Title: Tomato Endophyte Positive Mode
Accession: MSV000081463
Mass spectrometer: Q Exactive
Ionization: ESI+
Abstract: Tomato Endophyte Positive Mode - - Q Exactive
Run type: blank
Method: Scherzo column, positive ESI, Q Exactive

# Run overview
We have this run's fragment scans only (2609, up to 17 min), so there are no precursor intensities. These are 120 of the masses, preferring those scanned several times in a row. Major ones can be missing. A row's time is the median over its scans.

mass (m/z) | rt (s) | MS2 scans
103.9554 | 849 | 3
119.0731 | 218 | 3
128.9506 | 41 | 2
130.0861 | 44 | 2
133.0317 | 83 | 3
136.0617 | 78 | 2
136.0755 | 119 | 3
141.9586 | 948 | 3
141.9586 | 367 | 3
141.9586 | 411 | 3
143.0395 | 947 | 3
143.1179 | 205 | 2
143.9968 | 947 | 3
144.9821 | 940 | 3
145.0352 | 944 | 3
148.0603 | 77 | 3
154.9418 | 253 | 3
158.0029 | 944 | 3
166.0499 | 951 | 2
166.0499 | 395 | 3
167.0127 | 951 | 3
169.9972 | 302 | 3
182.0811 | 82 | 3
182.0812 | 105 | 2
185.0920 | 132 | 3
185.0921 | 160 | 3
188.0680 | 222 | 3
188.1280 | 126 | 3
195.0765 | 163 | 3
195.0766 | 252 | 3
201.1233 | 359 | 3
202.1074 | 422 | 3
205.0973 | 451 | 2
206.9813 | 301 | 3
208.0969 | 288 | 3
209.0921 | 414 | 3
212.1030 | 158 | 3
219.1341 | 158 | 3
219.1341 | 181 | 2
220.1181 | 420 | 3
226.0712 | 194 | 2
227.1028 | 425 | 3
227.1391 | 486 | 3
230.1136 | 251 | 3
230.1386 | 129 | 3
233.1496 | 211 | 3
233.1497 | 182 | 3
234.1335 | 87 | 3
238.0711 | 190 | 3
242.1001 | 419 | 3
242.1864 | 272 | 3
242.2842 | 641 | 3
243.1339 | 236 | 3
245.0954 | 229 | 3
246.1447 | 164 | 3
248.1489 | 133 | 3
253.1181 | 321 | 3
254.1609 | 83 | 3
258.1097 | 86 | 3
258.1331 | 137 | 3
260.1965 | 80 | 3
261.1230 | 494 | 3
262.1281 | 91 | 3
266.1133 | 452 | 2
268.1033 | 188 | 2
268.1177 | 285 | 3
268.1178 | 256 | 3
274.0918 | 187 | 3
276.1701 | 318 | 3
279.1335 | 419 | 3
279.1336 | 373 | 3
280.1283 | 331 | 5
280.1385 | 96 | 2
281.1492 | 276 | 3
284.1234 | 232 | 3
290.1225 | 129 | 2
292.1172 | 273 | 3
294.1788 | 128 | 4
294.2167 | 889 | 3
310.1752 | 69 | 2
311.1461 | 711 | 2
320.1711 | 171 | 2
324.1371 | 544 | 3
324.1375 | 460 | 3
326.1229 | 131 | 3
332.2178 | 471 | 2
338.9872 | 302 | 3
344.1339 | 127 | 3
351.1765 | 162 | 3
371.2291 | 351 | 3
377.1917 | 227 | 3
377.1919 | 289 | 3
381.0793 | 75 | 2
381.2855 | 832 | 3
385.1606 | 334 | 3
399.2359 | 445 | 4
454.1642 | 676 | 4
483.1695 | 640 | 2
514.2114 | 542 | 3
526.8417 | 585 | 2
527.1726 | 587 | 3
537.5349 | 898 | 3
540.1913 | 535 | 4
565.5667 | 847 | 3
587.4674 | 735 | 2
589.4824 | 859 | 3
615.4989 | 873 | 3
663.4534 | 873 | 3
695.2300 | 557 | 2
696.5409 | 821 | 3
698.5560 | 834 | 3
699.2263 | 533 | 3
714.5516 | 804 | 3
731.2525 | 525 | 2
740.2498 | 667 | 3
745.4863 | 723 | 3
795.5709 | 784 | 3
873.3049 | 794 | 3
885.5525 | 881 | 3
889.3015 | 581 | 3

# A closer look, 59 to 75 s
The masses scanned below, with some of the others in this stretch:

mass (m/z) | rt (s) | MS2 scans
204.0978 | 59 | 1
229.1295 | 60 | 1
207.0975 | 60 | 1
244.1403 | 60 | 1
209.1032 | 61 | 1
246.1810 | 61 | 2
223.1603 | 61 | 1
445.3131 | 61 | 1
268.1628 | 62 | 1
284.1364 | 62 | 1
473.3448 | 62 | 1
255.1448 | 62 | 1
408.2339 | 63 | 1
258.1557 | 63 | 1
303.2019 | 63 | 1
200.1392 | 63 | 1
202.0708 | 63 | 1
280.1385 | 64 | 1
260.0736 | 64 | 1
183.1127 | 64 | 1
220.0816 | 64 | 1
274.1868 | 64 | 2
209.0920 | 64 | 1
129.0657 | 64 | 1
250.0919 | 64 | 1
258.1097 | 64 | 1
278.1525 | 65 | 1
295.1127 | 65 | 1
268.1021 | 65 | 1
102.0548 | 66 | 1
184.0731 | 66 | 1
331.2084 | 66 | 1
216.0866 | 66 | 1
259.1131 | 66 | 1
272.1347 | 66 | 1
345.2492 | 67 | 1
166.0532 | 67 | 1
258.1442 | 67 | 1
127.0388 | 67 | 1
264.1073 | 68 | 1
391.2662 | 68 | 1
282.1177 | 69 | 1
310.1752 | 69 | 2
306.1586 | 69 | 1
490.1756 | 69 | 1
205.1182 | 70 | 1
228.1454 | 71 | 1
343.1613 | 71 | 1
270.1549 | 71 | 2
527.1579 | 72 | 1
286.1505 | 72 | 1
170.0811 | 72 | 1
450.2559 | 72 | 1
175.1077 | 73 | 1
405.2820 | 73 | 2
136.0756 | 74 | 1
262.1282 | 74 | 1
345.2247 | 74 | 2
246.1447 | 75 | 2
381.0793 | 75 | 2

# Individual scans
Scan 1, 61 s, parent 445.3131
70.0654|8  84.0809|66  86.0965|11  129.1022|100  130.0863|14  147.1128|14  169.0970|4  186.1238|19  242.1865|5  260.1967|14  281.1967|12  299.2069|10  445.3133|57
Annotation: Likely formula C20H40N6O5 ([M+H]+, ion C20H41N6O5+). Likely class: Polypeptides.
Fragment ions: 445.3133: C20H41N6O5+ (precursor); 299.2069: C14H27N4O3+ (C6H14N2O2 lost); 281.1967: C14H25N4O2+ (C6H16N2O3 lost); 260.1967: C12H26N3O3+ (C8H15N3O2 lost); 242.1865: C12H24N3O2+; 186.1238: C8H16N3O2+; 169.0970: C8H13N2O2+; 147.1128: C6H15N2O2+; 130.0863: C6H12NO2+; 129.1022: C6H13N2O+; 86.0965: C5H12N+; 84.0809: C5H10N+; 70.0654: C4H8N+
Candidates for C20H40N6O5 [M+H]+, with the chance of each: CC(C)CC(NC(=O)CNC(=O)C(N)CCCCN)C(=O)NC(CCCCN)C(=O)O (in silico) (0.06); CC(C)CC(NC(=O)C(CCCCN)NC(=O)CN)C(=O)NC(CCCCN)C(=O)O (in silico) (0.05); something else (0.89)

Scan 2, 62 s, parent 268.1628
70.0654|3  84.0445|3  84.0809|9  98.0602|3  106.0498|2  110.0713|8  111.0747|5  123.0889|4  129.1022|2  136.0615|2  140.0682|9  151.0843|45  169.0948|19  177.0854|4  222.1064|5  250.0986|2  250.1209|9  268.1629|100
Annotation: Tentatively Lysylvaline, CC(C)C(NC(=O)C(N)CCCCN)C(=O)O or a related isomer (C11H23N3O3, [M+Na]+). Likely class: Carboxylic acids and derivatives.
Fragment ions: 268.1629: C11H23N3NaO3+ (precursor); 169.0948: C6H14N2NaO2+ (C5H9NO lost); 151.0843: C6H12N2NaO+ (C5H11NO2 lost); 140.0682: C5H11NNaO2+ (C6H12N2O lost); 129.1022: C6H13N2O+ (C5H10NNaO2 lost); 123.0889: C5H12N2Na+ (C6H11NO3 lost); 110.0713: C5H8N3+; 106.0498: C3H8NO3+ (C8H15N2Na lost); 98.0602: C5H8NO+ (C6H15N2NaO2 lost); 84.0809: C5H10N+ (C6H13N2NaO3 lost); 84.0445: C4H6NO+ (C7H17N2NaO2 lost); 70.0654: C4H8N+ (C7H15N2NaO3 lost)
Candidates for C11H23N3O3 [M+Na]+, with the chance of each: Lysylvaline, CC(C)C(NC(=O)C(N)CCCCN)C(=O)O (0.21); something else (0.79)

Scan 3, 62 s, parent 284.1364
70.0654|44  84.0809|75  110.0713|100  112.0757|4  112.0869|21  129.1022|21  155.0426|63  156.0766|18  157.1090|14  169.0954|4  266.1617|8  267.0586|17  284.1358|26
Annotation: Appears at about the same time as scan 2, and the two masses fit one molecule, C11H23N3O3, as [M+Na]+ there and [M+K]+ here. Going by this scan only: By mass alone: 156.0766 C6H10N3O2+, 129.1022 C6H13N2O+, 112.0869 C5H10N3+, 110.0713 C5H8N3+, 84.0809 C5H10N+, 70.0654 C4H8N+.

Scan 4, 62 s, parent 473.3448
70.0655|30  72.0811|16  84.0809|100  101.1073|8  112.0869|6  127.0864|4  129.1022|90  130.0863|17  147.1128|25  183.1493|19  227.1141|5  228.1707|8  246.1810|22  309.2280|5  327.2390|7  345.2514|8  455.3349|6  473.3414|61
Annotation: Candidate ion formulas, none certain: C22H45N6O5+, score 0.80. The first would be C22H44N6O5 as [M+H]+. If C22H45N6O5+: peaks explained: 455.3349 C22H43N6O4+, 327.2390 C16H31N4O3+, 309.2280 C16H29N4O2+, 246.1810 C11H24N3O3+, 228.1707 C11H22N3O2+, 227.1141 C9H15N4O3+, 183.1493 C10H19N2O+, 147.1128 C6H15N2O2+, 130.0863 C6H12NO2+, 129.1022 C6H13N2O+, 127.0864 C6H11N2O+, 112.0869 C5H10N3+, 101.1073 C5H13N2+, 84.0809 C5H10N+, 72.0811 C4H10N+, 70.0655 C4H8N+.

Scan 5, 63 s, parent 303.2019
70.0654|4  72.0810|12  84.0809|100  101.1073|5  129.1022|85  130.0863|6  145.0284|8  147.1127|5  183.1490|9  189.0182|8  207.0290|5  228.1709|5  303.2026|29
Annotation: Likely formula C13H26N4O4 ([M+H]+, ion C13H27N4O4+).
Fragment ions: 303.2026: C13H27N4O4+ (precursor); 228.1709: C11H22N3O2+ (C2H5NO2 lost); 183.1490: C10H19N2O+ (C3H8N2O3 lost); 147.1127: C6H15N2O2+ (C7H12N2O2 lost); 145.0284: C9H5O2+; 130.0863: C6H12NO2+ (C7H15N3O2 lost); 129.1022: C6H13N2O+ (C7H14N2O3 lost); 101.1073: C5H13N2+; 84.0809: C5H10N+; 72.0810: C4H10N+; 70.0654: C4H8N+
Candidates for C13H26N4O4 [M+H]+, with the chance of each: Lys-Val-Gly, CC(C)C(NC(=O)C(N)CCCCN)C(=O)NCC(=O)O (0.10); glycylvalyllysine, CC(C)C(NC(=O)CN)C(=O)NC(CCCCN)C(=O)O (0.09); something else (0.81)

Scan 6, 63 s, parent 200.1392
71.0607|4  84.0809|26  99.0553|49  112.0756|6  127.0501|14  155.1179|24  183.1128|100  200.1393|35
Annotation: Composition C9H18N3O2+; not identified further. Likely class: Carboxylic acids and derivatives.
Fragment ions: 200.1393: C9H18N3O2+ (precursor); 183.1128: C9H15N2O2+ (NH3 lost); 155.1179: C8H15N2O+ (CH3NO lost); 127.0501: C5H7N2O2+ (C4H11N lost); 112.0756: C6H10NO+ (C3H8N2O lost); 99.0553: C4H7N2O+ (C5H11NO lost); 84.0809: C5H10N+ (C4H8N2O2 lost); 71.0607: C3H7N2+ (C6H11NO2 lost)
Candidates for C9H17N3O2 [M+H]+, with the chance of each: 3-(4-aminobutyl)-6-methylpiperazine-2,5-dione, CC1NC(=O)C(CCCCN)NC1=O (0.27); something else (0.73)

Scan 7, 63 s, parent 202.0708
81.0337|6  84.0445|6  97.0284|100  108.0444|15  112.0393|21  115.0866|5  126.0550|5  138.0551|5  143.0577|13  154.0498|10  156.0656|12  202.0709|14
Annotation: Composition C8H12NO5+; not identified further.
Fragment ions: 202.0709: C8H12NO5+ (precursor); 156.0656: C7H10NO3+ (CH2O2 lost); 154.0498: C7H8NO3+ (CH4O2 lost); 138.0551: C7H8NO2+ (CH2O2 + H2O lost); 126.0550: C6H8NO2+ (C2H4O3 lost); 112.0393: C5H6NO2+ (C3H6O3 lost); 108.0444: C6H6NO+ (C2H6O4 lost); 97.0284: C5H5O2+ (C3H7NO3 lost); 84.0445: C4H6NO+ (C4H6O4 lost); 81.0337: C5H5O+ (C3H7NO4 lost)

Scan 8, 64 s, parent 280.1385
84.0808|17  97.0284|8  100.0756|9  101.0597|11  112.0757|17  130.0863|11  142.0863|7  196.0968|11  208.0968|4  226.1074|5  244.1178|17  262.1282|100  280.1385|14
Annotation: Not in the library, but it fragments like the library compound (CC(CO)NC(C=O)C(O)C(O)C(O)CO) offset by +42.0106 = +C2H2O. So [M+H]+ of C11H21NO7. The link is tentative.
Fragment ions: 280.1385: C11H22NO7+ (precursor); 262.1282: C11H20NO6+ (H2O lost); 244.1178: C11H18NO5+ (2 H2O lost); 226.1074: C11H16NO4+ (3 H2O lost); 208.0968: C11H14NO3+; 196.0968: C10H14NO3+; 142.0863: C7H12NO2+ (C4H10O5 lost); 130.0863: C6H12NO2+ (C5H10O5 lost); 112.0757: C6H10NO+ (C5H12O6 lost); 100.0756: C5H10NO+ (C6H12O6 lost); 97.0284: C5H5O2+; 84.0808: C5H10N+ (C6H12O7 lost)

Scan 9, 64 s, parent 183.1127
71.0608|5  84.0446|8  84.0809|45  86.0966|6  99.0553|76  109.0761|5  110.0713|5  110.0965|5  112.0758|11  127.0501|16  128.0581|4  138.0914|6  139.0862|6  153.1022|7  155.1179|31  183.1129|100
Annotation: Composition C9H15N2O2+; not identified further.
Fragment ions: 183.1129: C9H15N2O2+ (precursor); 155.1179: C8H15N2O+ (CO lost); 153.1022: C8H13N2O+ (CH2O lost); 139.0862: C7H11N2O+ (C2H4O lost); 138.0914: C8H12NO+ (CH3NO lost); 127.0501: C5H7N2O2+ (C4H8 lost); 112.0758: C6H10NO+ (C3H5NO lost); 110.0965: C7H12N+ (C2H3NO2 lost); 109.0761: C6H9N2+ (C3H6O2 lost); 99.0553: C4H7N2O+ (C5H8O lost); 86.0966: C5H12N+ (C4H3NO2 lost); 84.0809: C5H10N+ (C4H5NO2 lost); 84.0446: C4H6NO+ (C5H9NO lost); 71.0608: C3H7N2+ (C6H8O2 lost)

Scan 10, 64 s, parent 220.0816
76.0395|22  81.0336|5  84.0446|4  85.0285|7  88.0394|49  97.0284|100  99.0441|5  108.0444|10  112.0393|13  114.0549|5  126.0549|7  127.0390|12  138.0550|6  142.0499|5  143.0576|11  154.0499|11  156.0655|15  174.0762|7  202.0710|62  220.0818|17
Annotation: Composition C8H14NO6+; not identified further. Likely class: Carboxylic acids and derivatives.
Fragment ions: 220.0818: C8H14NO6+ (precursor); 202.0710: C8H12NO5+ (H2O lost); 174.0762: C7H12NO4+ (CH2O2 lost); 156.0655: C7H10NO3+ (CH2O2 + H2O lost); 154.0499: C7H8NO3+; 142.0499: C6H8NO3+ (C2H6O3 lost); 138.0550: C7H8NO2+; 127.0390: C6H7O3+ (C2H7NO3 lost); 126.0549: C6H8NO2+ (C2H6O4 lost); 114.0549: C5H8NO2+ (C3H6O4 lost); 112.0393: C5H6NO2+ (C3H8O4 lost); 108.0444: C6H6NO+; 99.0441: C5H7O2+ (C3H7NO4 lost); 97.0284: C5H5O2+ (C3H9NO4 lost); 88.0394: C3H6NO2+ (C5H8O4 lost); 85.0285: C4H5O2+ (C4H9NO4 lost); 84.0446: C4H6NO+ (C4H8O5 lost); 81.0336: C5H5O+ (C3H9NO5 lost); 76.0395: C2H6NO2+ (C6H8O4 lost)

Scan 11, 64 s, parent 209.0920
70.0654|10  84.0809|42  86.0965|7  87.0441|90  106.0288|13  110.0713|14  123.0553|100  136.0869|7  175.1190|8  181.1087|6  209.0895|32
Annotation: Tentatively 4-(3-carbamoylpyridin-1-ium-1-yl)butanoic acid, NC(=O)c1ccc[n+](CCCC(=O)O)c1 (C10H13N2O3, [M]+).
Fragment ions: 123.0553: C6H7N2O+ (C4H6O2 lost); 106.0288: C6H4NO+ (C4H9NO2 lost); 87.0441: C4H7O2+ (C6H6N2O lost); 84.0809: C5H10N+ (C5H3NO3 lost); 70.0654: C4H8N+ (C6H5NO3 lost)
Candidates for C10H13N2O3 [M]+, with the chance of each: 4-(3-carbamoylpyridin-1-ium-1-yl)butanoic acid, NC(=O)c1ccc[n+](CCCC(=O)O)c1 (0.69); something else (0.31)

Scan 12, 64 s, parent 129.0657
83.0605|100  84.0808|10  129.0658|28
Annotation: Likely formula C5H8N2O2 ([M+H]+, ion C5H9N2O2+). Likely class: Carboxylic acids and derivatives.
Fragment ions: 129.0658: C5H9N2O2+ (precursor); 83.0605: C4H7N2+ (CH2O2 lost)
Candidates for C5H8N2O2 [M+H]+, with the chance of each: 1,4,5,6-tetrahydropyridazine-6-carboxylic acid, O=C(O)C1CCC=NN1 (0.15); 2-Amino-4-cyanobutanoic acid, N#CCCC(N)C(=O)O (0.06); 3-methyl-4,5-dihydro-1H-pyrazole-5-carboxylic acid, CC1=NNC(C(=O)O)C1 (0.04); 1,4,5,6-tetrahydropyrimidine-6-carboxylic acid, O=C(O)C1CCN=CN1 (0.04); something else (0.71)

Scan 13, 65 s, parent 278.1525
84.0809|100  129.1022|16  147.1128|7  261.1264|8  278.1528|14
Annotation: Tentatively Lys-Met, CSCCC(NC(=O)C(N)CCCCN)C(=O)O or a related isomer (C11H23N3O3S, [M+H]+). Likely class: Carboxylic acids and derivatives.
Fragment ions: 278.1528: C11H24N3O3S+ (precursor); 261.1264: C11H21N2O3S+ (NH3 lost); 147.1128: C6H15N2O2+ (C5H9NOS lost); 129.1022: C6H13N2O+ (C5H11NO2S lost); 84.0809: C5H10N+ (C6H14N2O3S lost)

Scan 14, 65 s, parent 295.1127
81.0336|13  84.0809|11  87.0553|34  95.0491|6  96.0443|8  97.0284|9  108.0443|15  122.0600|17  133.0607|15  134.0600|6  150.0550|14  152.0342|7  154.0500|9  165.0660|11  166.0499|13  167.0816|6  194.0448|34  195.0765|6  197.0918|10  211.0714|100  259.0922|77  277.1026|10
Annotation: Likely formula C10H18N2O8 ([M+H]+, ion C10H19N2O8+). Likely class: Carboxylic acids and derivatives.
Fragment ions: 277.1026: C10H17N2O7+ (H2O lost); 259.0922: C10H15N2O6+ (2 H2O lost); 211.0714: C9H11N2O4+; 197.0918: C9H13N2O3+; 195.0765: C9H11N2O3+; 194.0448: C9H8NO4+; 167.0816: C8H11N2O2+; 166.0499: C8H8NO3+; 165.0660: C8H9N2O2+; 154.0500: C7H8NO3+; 152.0342: C7H6NO3+; 150.0550: C8H8NO2+; 134.0600: C8H8NO+; 133.0607: C4H9N2O3+ (C6H10O5 lost); 122.0600: C7H8NO+; 108.0443: C6H6NO+; 97.0284: C5H5O2+ (C5H14N2O6 lost); 96.0443: C5H6NO+ (C5H13NO7 lost); 95.0491: C6H7O+; 87.0553: C3H7N2O+; 84.0809: C5H10N+; 81.0336: C5H5O+
Candidates for C10H18N2O8 [M+H]+, with the chance of each: Fructose-asparagine, NC(=O)CC(NCC(=O)C(O)C(O)C(O)CO)C(=O)O (0.31); NC(=O)CC(NCC1(O)OCC(O)C(O)C1O)C(=O)O (0.04); NC(=O)CC(NC(C=O)C(O)C(O)C(O)CO)C(=O)O (in silico) (0.04); something else (0.61)

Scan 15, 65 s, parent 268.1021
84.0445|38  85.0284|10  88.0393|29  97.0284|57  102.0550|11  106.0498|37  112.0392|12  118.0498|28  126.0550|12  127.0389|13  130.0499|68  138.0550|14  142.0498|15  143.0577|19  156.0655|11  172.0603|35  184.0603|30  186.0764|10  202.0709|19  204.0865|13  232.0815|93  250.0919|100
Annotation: Likely formula C9H17NO8 ([M+H]+, ion C9H18NO8+).
Fragment ions: 250.0919: C9H16NO7+ (H2O lost); 232.0815: C9H14NO6+ (2 H2O lost); 204.0865: C8H14NO5+ (CH2O2 + H2O lost); 202.0709: C8H12NO5+; 186.0764: C8H12NO4+; 184.0603: C8H10NO4+; 172.0603: C7H10NO4+; 156.0655: C7H10NO3+; 142.0498: C6H8NO3+; 138.0550: C7H8NO2+; 130.0499: C5H8NO3+ (C4H10O5 lost); 127.0389: C6H7O3+; 126.0550: C6H8NO2+; 118.0498: C4H8NO3+ (C5H10O5 lost); 112.0392: C5H6NO2+; 106.0498: C3H8NO3+ (C6H10O5 lost); 102.0550: C4H8NO2+ (C5H10O6 lost); 97.0284: C5H5O2+; 88.0393: C3H6NO2+ (C6H12O6 lost); 85.0284: C4H5O2+ (C5H13NO6 lost); 84.0445: C4H6NO+ (C5H12O7 lost)
Candidates for C9H17NO8 [M+H]+, with the chance of each: N-(1-Deoxy-1-fructosyl)serine, O=C(O)C(CO)NCC1(O)OC(CO)C(O)C1O (0.11); something else (0.89)

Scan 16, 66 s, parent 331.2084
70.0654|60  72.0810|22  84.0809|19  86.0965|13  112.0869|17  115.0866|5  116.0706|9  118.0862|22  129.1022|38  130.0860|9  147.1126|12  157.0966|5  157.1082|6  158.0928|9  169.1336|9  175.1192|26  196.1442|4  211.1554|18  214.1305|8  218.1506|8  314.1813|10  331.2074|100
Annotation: Likely formula C13H26N6O4 ([M+H]+, ion C13H27N6O4+). Likely class: Polypeptides.
Fragment ions: 331.2074: C13H27N6O4+ (precursor); 314.1813: C13H24N5O4+ (NH3 lost); 218.1506: C9H20N3O3+ (C4H7N3O lost); 214.1305: C8H16N5O2+ (C5H11NO2 lost); 211.1554: C10H19N4O+ (C3H8N2O3 lost); 196.1442: C10H18N3O+ (C3H9N3O3 lost); 175.1192: C6H15N4O2+ (C7H12N2O2 lost); 169.1336: C9H17N2O+ (C4H10N4O3 lost); 158.0928: C6H12N3O2+ (C7H15N3O2 lost); 157.1082: C6H13N4O+ (C7H14N2O3 lost); 157.0966: C7H13N2O2+ (C6H14N4O2 lost); 147.1126: C6H15N2O2+ (C7H12N4O2 lost); 130.0860: C6H12NO2+; 129.1022: C6H13N2O+; 118.0862: C5H12NO2+; 116.0706: C5H10NO2+; 115.0866: C5H11N2O+; 112.0869: C5H10N3+; 86.0965: C5H12N+; 84.0809: C5H10N+; 72.0810: C4H10N+; 70.0654: C4H8N+
Candidates for C13H26N6O4 [M+H]+, with the chance of each: glycylvalylarginine, CC(C)C(NC(=O)CN)C(=O)NC(CCCN=C(N)N)C(=O)O (0.52); something else (0.48)

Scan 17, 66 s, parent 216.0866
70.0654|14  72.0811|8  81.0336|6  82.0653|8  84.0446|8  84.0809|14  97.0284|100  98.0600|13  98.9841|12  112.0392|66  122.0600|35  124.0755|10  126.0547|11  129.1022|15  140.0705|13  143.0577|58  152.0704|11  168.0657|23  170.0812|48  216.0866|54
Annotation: Composition C9H14NO5+; not identified further.
Fragment ions: 216.0866: C9H14NO5+ (precursor); 170.0812: C8H12NO3+ (CH2O2 lost); 168.0657: C8H10NO3+ (CH4O2 lost); 152.0704: C8H10NO2+ (CH2O2 + H2O lost); 140.0705: C7H10NO2+ (C2H4O3 lost); 126.0547: C6H8NO2+ (C3H6O3 lost); 124.0755: C7H10NO+ (C2H4O4 lost); 122.0600: C7H8NO+ (C2H6O4 lost); 112.0392: C5H6NO2+ (C4H8O3 lost); 98.0600: C5H8NO+ (C4H6O4 lost); 97.0284: C5H5O2+ (C4H9NO3 lost); 84.0809: C5H10N+ (C4H4O5 lost); 84.0446: C4H6NO+ (C5H8O4 lost); 82.0653: C5H8N+ (C4H6O5 lost); 81.0336: C5H5O+ (C4H9NO4 lost); 72.0811: C4H10N+ (C5H4O5 lost); 70.0654: C4H8N+ (C5H6O5 lost)

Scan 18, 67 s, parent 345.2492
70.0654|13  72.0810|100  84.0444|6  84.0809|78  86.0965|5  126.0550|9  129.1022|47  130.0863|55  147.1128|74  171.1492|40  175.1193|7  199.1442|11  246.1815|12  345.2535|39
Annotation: Tentatively valylvalyllysine, CC(C)C(N)C(=O)NC(C(=O)NC(CCCCN)C(=O)O)C(C)C or a related isomer (C16H32N4O4, [M+H]+).
Fragment ions: 345.2535: C16H33N4O4+ (precursor); 246.1815: C11H24N3O3+ (C5H9NO lost); 199.1442: C10H19N2O2+ (C6H14N2O2 lost); 175.1193: C6H15N4O2+ (C10H18O2 lost); 171.1492: C9H19N2O+ (C7H14N2O3 lost); 147.1128: C6H15N2O2+ (C10H18N2O2 lost); 130.0863: C6H12NO2+; 129.1022: C6H13N2O+; 126.0550: C6H8NO2+; 86.0965: C5H12N+; 84.0809: C5H10N+; 84.0444: C4H6NO+; 72.0810: C4H10N+; 70.0654: C4H8N+

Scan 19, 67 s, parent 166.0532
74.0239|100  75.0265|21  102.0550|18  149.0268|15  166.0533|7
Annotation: Neutral formula C5H11NO3S ([M+H]+); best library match Methionine sulfoxide, SMILES O=S(C)CCC(N)C(=O)O.
Fragment ions: 166.0533: C5H12NO3S+ (precursor); 149.0268: C5H9O3S+ (NH3 lost); 102.0550: C4H8NO2+ from *CCC(N)C(=O)O; 74.0239: C2H4NO2+ (C3H8OS lost)

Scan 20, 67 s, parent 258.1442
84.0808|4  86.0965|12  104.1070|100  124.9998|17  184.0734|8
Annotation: Tentative composition C11H20N3O4+.
Fragment ions: 104.1070: C5H14NO+ (C6H6N2O3 lost); 86.0965: C5H12N+ (C6H8N2O4 lost); 84.0808: C5H10N+ (C6H10N2O4 lost)
Candidates for C11H19N3O4 [M+H]+, with the chance of each: PyroGlu-Lys, NCCCCC(NC(=O)C1CCC(=O)N1)C(=O)O (0.30); something else (0.70)

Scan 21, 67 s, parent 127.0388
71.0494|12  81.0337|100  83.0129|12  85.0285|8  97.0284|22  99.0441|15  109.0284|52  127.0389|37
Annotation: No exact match. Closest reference: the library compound, Cc1cc(O)c(C)o1 ([M+H]+ 113.0597), shifted by +13.9793 (+O -H2). That gives C6H6O3 ([M+H]+). Probably CH2 oxidized to a carbonyl; the site is not known. The scaffold is a hypothesis.
Fragment ions: 127.0389: C6H7O3+ (precursor); 109.0284: C6H5O2+ (H2O lost); 99.0441: C5H7O2+ (CO lost); 85.0285: C4H5O2+ (C2H2O lost); 83.0129: C4H3O2+ (C2H4O lost); 81.0337: C5H5O+ (CH2O2 lost); 71.0494: C4H7O+ (C2O2 lost)

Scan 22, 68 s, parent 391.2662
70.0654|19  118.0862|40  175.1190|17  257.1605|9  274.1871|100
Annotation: Composition C16H35N6O5+; not identified further. This ion alone may not settle the call.
Fragment ions: 274.1871: C11H24N5O3+ (C5H11NO2 lost); 257.1605: C11H21N4O3+ (C5H14N2O2 lost); 175.1190: C6H15N4O2+; 118.0862: C5H12NO2+; 70.0654: C4H8N+

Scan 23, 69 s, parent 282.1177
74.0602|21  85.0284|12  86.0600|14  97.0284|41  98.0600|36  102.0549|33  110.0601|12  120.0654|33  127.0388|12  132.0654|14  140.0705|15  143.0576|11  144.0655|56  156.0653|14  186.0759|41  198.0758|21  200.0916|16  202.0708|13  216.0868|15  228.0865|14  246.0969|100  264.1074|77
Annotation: Likely formula C10H19NO8 ([M+H]+, ion C10H20NO8+).
Fragment ions: 264.1074: C10H18NO7+ (H2O lost); 246.0969: C10H16NO6+ (2 H2O lost); 228.0865: C10H14NO5+ (3 H2O lost); 216.0868: C9H14NO5+; 202.0708: C8H12NO5+; 200.0916: C9H14NO4+; 198.0758: C9H12NO4+; 186.0759: C8H12NO4+; 156.0653: C7H10NO3+; 144.0655: C6H10NO3+ (C4H10O5 lost); 140.0705: C7H10NO2+; 132.0654: C5H10NO3+ (C5H10O5 lost); 127.0388: C6H7O3+; 120.0654: C4H10NO3+ (C6H10O5 lost); 110.0601: C6H8NO+; 102.0549: C4H8NO2+ (C6H12O6 lost); 98.0600: C5H8NO+ (C5H12O7 lost); 97.0284: C5H5O2+; 86.0600: C4H8NO+ (C6H12O7 lost); 85.0284: C4H5O2+ (C6H15NO6 lost); 74.0602: C3H8NO+
Candidates for C10H19NO8 [M+H]+, with the chance of each: CC(O)C(NCC1(O)OCC(O)C(O)C1O)C(=O)O (0.09); CC(O)C(NCC(=O)C(O)C(O)C(O)CO)C(=O)O (0.06); CC(O)C(NC(C=O)C(O)C(O)C(O)CO)C(=O)O (in silico) (0.06); N-(1-Deoxy-1-fructosyl)threonine, CC(O)C(NCC1(O)OC(CO)C(O)C1O)C(=O)O (0.04); something else (0.75)

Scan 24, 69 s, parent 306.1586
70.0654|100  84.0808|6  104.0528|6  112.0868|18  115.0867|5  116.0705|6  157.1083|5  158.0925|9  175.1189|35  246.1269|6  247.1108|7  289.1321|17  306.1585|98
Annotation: Likely formula C11H23N5O3S ([M+H]+, ion C11H24N5O3S+).
Fragment ions: 306.1585: C11H24N5O3S+ (precursor); 289.1321: C11H21N4O3S+ (NH3 lost); 247.1108: C10H19N2O3S+ (CH5N3 lost); 246.1269: C10H20N3O2S+ (CH4N2O lost); 175.1189: C6H15N4O2+ (C5H9NOS lost); 158.0925: C6H12N3O2+ (C5H12N2OS lost); 157.1083: C6H13N4O+ (C5H11NO2S lost); 116.0705: C5H10NO2+ (C6H14N4OS lost); 115.0867: C5H11N2O+ (C6H13N3O2S lost); 112.0868: C5H10N3+ (C6H14N2O3S lost); 104.0528: C4H10NS+; 84.0808: C5H10N+; 70.0654: C4H8N+
Candidates for C11H23N5O3S [M+H]+, with the chance of each: methionylarginine, CSCCC(N)C(=O)NC(CCCNC(=N)N)C(=O)O (0.19); Arginylmethionine, CSCCC(NC(=O)C(N)CCCNC(=N)N)C(=O)O (0.10); something else (0.71)

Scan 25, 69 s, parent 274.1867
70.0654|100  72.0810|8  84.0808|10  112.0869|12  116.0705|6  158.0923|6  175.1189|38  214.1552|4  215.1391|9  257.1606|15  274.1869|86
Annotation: Composition C11H24N5O3+; not identified further. Likely class: Carboxylic acids and derivatives.
Fragment ions: 274.1869: C11H24N5O3+ (precursor); 257.1606: C11H21N4O3+ (NH3 lost); 215.1391: C10H19N2O3+ (CH5N3 lost); 214.1552: C10H20N3O2+ (CH4N2O lost); 175.1189: C6H15N4O2+ (C5H9NO lost); 158.0923: C6H12N3O2+ (C5H12N2O lost); 116.0705: C5H10NO2+ (C6H14N4O lost); 112.0869: C5H10N3+ (C6H14N2O3 lost); 84.0808: C5H10N+ (C6H14N4O3 lost); 72.0810: C4H10N+; 70.0654: C4H8N+

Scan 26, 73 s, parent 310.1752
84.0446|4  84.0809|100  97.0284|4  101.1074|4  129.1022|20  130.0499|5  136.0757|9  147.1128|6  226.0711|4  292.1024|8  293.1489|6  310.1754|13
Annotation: Tentatively H-Lys-Tyr-OH, NCCCCC(N)C(=O)NC(Cc1ccc(O)cc1)C(=O)O or a related isomer (C15H23N3O4, [M+H]+).
Fragment ions: 310.1754: C15H24N3O4+ (precursor); 293.1489: C15H21N2O4+ (NH3 lost); 147.1128: C6H15N2O2+ (C9H9NO2 lost); 136.0757: C8H10NO+ (C7H14N2O3 lost); 130.0499: C5H8NO3+ (C10H16N2O lost); 129.1022: C6H13N2O+ (C9H11NO3 lost); 101.1074: C5H13N2+; 97.0284: C5H5O2+; 84.0809: C5H10N+; 84.0446: C4H6NO+
Candidates for C15H23N3O4 [M+H]+, with the chance of each: H-Lys-Tyr-OH, NCCCCC(N)C(=O)NC(Cc1ccc(O)cc1)C(=O)O (0.39); tyrosyllysine, NCCCCC(NC(=O)C(N)Cc1ccc(O)cc1)C(=O)O (0.16); something else (0.45)

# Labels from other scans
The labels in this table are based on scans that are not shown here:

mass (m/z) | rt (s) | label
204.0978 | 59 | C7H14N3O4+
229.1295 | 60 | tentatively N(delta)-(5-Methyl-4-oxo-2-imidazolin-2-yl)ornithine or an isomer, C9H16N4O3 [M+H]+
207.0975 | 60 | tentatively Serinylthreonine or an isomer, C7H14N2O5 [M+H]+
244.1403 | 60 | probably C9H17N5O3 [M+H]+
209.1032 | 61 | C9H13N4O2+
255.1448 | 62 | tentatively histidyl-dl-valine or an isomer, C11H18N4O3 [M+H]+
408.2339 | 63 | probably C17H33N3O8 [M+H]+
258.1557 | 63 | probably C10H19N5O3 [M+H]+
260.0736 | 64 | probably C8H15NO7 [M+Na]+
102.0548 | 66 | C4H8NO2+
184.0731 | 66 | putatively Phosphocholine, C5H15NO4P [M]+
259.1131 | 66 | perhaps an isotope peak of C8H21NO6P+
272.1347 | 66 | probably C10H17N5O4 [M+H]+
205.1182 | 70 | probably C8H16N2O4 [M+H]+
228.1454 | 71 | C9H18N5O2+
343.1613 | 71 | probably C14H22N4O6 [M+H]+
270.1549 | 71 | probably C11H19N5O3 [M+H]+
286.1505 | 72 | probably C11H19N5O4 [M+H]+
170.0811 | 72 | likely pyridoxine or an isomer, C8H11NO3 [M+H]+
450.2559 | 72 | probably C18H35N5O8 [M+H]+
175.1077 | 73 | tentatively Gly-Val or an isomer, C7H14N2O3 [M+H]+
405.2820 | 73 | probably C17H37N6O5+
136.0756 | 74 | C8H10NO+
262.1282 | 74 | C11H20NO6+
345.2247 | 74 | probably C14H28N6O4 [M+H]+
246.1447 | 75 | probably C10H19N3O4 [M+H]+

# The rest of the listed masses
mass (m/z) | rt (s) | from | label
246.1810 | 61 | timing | probably [M+H]+ of the molecule that gives 268.1628 (tentatively Lysylvaline or an isomer)
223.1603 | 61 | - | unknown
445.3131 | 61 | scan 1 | probably C20H40N6O5 [M+H]+
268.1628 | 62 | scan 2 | tentatively Lysylvaline or an isomer, C11H23N3O3 [M+Na]+
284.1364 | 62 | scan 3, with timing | probably [M+K]+ of the molecule that gives 268.1628 (tentatively Lysylvaline or an isomer)
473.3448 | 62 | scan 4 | unknown
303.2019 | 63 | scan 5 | probably C13H26N4O4 [M+H]+
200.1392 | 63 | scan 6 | C9H18N3O2+
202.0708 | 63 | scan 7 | C8H12NO5+
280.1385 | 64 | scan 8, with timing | probably C11H21NO7 [M+H]+, though it may just be [M+Na]+ of the molecule that gives 258.1557 (C10H19N5O3)
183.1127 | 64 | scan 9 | C9H15N2O2+
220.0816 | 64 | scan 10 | C8H14NO6+
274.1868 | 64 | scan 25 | C11H24N5O3+
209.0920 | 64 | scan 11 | tentatively 4-(3-carbamoylpyridin-1-ium-1-yl)butanoic acid, C10H13N2O3 [M]+
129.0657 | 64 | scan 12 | probably C5H8N2O2 [M+H]+
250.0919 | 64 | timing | probably [M+H-H2O]+ of the molecule that gives 268.1021 (C9H17NO8)
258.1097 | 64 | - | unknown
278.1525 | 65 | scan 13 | tentatively Lys-Met or an isomer, C11H23N3O3S [M+H]+
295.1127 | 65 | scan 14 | probably C10H18N2O8 [M+H]+
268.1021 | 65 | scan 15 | probably C9H17NO8 [M+H]+
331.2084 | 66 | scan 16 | probably C13H26N6O4 [M+H]+
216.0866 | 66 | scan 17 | C9H14NO5+
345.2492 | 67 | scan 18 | tentatively valylvalyllysine or an isomer, C16H32N4O4 [M+H]+
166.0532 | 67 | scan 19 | putatively Methionine sulfoxide, C5H11NO3S [M+H]+
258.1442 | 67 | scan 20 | tentatively C11H20N3O4+
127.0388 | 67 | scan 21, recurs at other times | probably C6H6O3 [M+H]+ (perhaps background, or a peak's tail)
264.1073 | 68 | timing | probably [M+H-H2O]+ of the molecule that gives 282.1177 (C10H19NO8)
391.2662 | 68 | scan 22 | probably C16H35N6O5+
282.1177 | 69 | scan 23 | probably C10H19NO8 [M+H]+
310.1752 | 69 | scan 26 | tentatively H-Lys-Tyr-OH or an isomer, C15H23N3O4 [M+H]+
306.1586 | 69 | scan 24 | probably C11H23N5O3S [M+H]+
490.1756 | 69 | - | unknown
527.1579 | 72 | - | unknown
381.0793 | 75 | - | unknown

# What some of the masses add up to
- At 62 s, 3 masses probably come from one molecule, tentatively Lysylvaline or an isomer (C11H23N3O3): 268.1628 [M+Na]+, 246.1810 [M+H]+ and 284.1364 [M+K]+.
- At 65 s, 2 masses probably come from one molecule, C9H17NO8: 268.1021 [M+H]+ and 250.0919 [M+H-H2O]+.
- At 69 s, 2 masses probably come from one molecule, C10H19NO8: 282.1177 [M+H]+ and 264.1073 [M+H-H2O]+.